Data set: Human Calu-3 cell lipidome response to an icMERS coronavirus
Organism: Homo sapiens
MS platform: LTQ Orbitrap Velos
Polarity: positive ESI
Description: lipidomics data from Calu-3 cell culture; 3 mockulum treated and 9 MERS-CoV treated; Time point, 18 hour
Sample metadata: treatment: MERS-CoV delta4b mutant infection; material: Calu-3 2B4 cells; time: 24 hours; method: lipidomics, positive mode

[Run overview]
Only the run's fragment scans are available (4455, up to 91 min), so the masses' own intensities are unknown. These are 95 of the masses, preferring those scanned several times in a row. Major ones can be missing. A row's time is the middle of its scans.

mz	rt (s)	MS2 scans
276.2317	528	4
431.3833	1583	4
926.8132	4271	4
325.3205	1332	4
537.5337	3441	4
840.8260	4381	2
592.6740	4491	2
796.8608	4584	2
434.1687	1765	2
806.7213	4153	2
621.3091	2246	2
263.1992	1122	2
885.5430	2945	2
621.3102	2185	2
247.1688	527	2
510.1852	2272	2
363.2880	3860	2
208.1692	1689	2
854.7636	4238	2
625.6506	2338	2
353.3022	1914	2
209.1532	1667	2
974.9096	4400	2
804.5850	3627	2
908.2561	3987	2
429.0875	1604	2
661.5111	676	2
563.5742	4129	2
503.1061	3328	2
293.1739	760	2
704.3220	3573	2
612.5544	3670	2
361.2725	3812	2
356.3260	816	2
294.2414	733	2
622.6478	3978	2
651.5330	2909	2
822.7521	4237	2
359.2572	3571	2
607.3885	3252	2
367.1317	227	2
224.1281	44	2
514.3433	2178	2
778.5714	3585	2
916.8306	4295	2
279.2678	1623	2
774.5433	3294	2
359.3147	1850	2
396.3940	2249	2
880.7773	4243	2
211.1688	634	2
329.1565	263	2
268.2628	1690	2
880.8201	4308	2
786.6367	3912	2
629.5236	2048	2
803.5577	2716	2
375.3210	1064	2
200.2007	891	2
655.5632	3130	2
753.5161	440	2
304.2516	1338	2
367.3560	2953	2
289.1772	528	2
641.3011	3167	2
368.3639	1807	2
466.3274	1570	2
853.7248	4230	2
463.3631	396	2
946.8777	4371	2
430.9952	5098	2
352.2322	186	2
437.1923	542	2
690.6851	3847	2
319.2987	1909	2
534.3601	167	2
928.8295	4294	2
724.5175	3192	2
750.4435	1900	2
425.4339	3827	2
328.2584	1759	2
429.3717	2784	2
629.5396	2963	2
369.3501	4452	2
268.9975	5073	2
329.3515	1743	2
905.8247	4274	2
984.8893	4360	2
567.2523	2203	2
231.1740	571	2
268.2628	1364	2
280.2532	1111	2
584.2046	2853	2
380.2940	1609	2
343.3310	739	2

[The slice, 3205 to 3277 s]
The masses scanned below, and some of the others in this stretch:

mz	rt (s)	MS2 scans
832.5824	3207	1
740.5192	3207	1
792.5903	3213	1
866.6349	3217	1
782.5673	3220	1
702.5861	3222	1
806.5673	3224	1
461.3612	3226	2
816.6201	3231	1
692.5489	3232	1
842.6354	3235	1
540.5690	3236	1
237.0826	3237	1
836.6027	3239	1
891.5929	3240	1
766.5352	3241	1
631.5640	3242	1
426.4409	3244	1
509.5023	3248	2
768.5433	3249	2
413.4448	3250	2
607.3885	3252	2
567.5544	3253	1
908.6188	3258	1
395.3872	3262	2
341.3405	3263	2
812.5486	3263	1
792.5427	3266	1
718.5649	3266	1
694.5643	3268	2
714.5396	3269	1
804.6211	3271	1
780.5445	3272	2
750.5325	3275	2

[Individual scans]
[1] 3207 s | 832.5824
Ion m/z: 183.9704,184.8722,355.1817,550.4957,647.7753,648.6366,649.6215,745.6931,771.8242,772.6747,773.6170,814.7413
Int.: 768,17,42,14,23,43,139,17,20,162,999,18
Best ion formula, uncertain: C48H83NO8P+.

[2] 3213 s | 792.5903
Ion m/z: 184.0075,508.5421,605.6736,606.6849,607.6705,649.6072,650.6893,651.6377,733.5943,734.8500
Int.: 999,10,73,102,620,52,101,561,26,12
Best ion formula, uncertain: C46H83NO7P+. This scan alone may not settle the call.

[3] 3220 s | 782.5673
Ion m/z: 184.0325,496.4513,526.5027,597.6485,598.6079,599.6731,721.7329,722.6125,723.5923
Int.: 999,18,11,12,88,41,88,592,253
Best ion formula, uncertain: C44H81NO8P+.

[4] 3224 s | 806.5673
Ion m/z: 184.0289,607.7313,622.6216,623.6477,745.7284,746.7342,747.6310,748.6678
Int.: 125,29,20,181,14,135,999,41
Best ion formula, uncertain: C46H81NO8P+. This scan alone may not settle the call. Much of the strong signal is not assigned to this ion.

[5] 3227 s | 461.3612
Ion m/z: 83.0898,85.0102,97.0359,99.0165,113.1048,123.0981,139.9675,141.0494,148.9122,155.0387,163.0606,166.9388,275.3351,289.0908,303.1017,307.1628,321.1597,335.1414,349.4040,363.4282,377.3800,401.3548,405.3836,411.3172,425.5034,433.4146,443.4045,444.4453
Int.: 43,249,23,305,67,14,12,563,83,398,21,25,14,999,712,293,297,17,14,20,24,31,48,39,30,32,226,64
Composition C29H49O4+; not identified further. This scan alone may not settle the call. Much of the strong signal is not assigned to this ion.

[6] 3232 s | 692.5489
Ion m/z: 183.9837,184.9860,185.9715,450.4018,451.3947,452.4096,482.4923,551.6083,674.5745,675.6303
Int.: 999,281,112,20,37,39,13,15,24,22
Likely inorganic or metal-containing ion. Confidence 0.65.

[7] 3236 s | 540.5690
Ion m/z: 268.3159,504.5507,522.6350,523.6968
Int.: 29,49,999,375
Best ion formula, uncertain: C35H74NO2+.

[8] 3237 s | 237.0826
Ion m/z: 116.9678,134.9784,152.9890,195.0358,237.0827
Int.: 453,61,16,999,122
Likely inorganic or metal-containing ion. Confidence 0.93.

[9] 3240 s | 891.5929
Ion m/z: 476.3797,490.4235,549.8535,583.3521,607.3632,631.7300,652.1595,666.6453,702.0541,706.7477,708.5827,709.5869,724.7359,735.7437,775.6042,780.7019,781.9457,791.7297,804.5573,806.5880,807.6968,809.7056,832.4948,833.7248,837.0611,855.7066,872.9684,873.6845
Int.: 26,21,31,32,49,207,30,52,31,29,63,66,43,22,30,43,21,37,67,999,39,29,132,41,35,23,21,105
Tentatively the lipid PI 38:2 (C47H87O13P, [M+H]+). Another ion of the same compound would help confirm this. Confidence 0.53.
Peak assignments:
- 806.5880 = C47H82O10+•
- 709.5869 = C43H82O5P+

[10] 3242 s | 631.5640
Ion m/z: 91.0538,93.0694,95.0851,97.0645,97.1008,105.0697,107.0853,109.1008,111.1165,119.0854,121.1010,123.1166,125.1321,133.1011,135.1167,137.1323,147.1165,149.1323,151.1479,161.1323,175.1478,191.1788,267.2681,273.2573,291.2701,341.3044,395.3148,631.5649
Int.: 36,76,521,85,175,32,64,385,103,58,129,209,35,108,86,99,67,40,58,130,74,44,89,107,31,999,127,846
C41H75O4+; most likely C41H76O5 as [M+H-H2O]+. No structure assigned. Confidence 0.91.
Peak assignments:
- 631.5649 = C41H75O4+ (precursor)
- 395.3148 = C24H43O4+
- 341.3044 = C21H41O3+
- 273.2573 = C20H33+
- 267.2681 = C18H35O+
- 191.1788 = C14H23+
- 175.1478 = C13H19+
- 161.1323 = C12H17+
- 151.1479 = C11H19+
- 147.1165 = C11H15+
- 137.1323 = C10H17+
- 135.1167 = C10H15+
- 133.1011 = C10H13+
- 123.1166 = C9H15+
- 121.1010 = C9H13+
- 119.0854 = C9H11+
- 111.1165 = C8H15+
- 109.1008 = C8H13+
- 107.0853 = C8H11+
- 97.1008 = C7H13+
- 97.0645 = C6H9O+
- 95.0851 = C7H11+
- 93.0694 = C7H9+

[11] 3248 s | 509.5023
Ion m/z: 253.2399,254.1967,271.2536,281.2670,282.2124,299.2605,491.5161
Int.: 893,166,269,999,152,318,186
Composition C32H65N2O2+; not identified further. This scan alone may not settle the call. Much of the strong signal is not assigned to this ion.

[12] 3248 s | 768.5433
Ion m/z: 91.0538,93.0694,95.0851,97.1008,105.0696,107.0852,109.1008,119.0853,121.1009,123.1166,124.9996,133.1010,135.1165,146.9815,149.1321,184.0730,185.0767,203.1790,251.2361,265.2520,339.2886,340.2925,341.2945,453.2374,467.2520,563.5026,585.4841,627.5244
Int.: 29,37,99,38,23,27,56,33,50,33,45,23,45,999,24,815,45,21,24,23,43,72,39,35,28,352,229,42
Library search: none. Formula: undetermined. Low-mass fragments fit 121.1009 C9H13+, 109.1008 C8H13+, 95.0851 C7H11+.

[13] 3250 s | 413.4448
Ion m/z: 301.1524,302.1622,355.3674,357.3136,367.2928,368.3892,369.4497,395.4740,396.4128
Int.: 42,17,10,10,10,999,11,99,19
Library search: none. Formula candidates: C26H57N2O+, score 0.52. Top candidate: [M+H]+ of C26H56N2O.

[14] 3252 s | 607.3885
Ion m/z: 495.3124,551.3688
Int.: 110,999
Best ion formula, uncertain: C38H56O4P+. This scan alone may not settle the call.

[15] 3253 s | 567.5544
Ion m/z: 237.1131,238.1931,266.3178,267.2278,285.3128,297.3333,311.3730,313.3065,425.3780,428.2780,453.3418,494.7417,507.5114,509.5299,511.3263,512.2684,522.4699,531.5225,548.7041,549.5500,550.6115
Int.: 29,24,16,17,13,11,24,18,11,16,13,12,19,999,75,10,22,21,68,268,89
Likely inorganic or metal-containing ion. This scan alone may not settle the call. Confidence 0.78.

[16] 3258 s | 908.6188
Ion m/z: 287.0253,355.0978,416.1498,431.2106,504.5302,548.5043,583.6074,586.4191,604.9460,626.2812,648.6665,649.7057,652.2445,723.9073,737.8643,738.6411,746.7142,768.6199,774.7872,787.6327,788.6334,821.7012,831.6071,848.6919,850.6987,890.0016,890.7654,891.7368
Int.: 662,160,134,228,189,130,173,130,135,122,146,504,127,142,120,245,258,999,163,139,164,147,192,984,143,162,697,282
Best ion formula, uncertain: C47H91NO13P+.

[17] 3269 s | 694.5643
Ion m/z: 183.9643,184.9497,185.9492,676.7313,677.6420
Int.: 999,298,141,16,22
Likely inorganic or metal-containing ion. Confidence 0.65.

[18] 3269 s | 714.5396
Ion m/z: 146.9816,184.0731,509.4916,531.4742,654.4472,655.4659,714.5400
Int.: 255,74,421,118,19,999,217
Probably PC O-30:0, C38H78NO7P, as [M+Na]+. Confidence 0.89.
Peak assignments:
- 714.5400 = C38H78NNaO7P+ (precursor)
- 655.4659 = C35H69NaO7P+
- 509.4916 = C33H65O3+
- 146.9816 = C2H5NaO4P+

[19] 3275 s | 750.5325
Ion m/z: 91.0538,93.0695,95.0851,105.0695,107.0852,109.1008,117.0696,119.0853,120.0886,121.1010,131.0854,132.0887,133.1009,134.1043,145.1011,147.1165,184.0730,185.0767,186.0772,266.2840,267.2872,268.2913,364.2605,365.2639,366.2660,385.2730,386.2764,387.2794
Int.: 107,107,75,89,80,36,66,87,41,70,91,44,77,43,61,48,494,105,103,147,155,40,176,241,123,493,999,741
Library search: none. Formula: undetermined. Low-mass fragments fit 145.1011 C11H13+, 133.1009 C10H13+, 131.0854 C10H11+, 121.1010 C9H13+, 119.0853 C9H11+, 117.0696 C9H9+, 107.0852 C8H11+, 105.0695 C8H9+, 95.0851 C7H11+, 93.0695 C7H9+, 91.0538 C7H7+.

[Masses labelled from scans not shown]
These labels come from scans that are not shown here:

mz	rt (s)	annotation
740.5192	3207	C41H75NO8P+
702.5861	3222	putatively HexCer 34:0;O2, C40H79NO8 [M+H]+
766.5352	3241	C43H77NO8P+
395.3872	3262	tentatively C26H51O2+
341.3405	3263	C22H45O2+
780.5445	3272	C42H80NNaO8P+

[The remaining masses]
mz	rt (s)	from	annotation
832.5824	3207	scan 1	tentatively C48H83NO8P+
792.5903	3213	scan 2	tentatively C46H83NO7P+
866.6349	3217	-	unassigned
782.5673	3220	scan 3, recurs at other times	tentatively C44H81NO8P+ (perhaps background, or a peak's tail)
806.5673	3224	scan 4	tentatively C46H81NO8P+ (the spectrum may be mixed)
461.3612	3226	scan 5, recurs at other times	probably C29H49O4+ (the spectrum may be mixed) (perhaps background, or a peak's tail)
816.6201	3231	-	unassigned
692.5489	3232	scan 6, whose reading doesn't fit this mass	unassigned
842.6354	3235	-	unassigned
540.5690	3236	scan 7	tentatively C35H74NO2+
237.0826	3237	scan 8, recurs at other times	probably an inorganic or metal-containing ion (perhaps background, or a peak's tail)
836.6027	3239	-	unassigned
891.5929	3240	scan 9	tentatively PI 38:2, C47H87O13P [M+H]+
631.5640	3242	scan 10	probably C41H76O5 [M+H-H2O]+
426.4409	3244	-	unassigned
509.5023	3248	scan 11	probably C32H65N2O2+ (the spectrum may be mixed)
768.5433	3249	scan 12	unassigned
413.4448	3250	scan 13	unassigned
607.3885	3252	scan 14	tentatively C38H56O4P+
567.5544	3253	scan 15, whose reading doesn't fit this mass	unassigned
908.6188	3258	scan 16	tentatively C47H91NO13P+
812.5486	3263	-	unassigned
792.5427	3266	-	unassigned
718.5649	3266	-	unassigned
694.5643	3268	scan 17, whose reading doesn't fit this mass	unassigned
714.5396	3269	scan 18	likely PC O-30:0, C38H78NO7P [M+Na]+
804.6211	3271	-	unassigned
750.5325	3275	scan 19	unassigned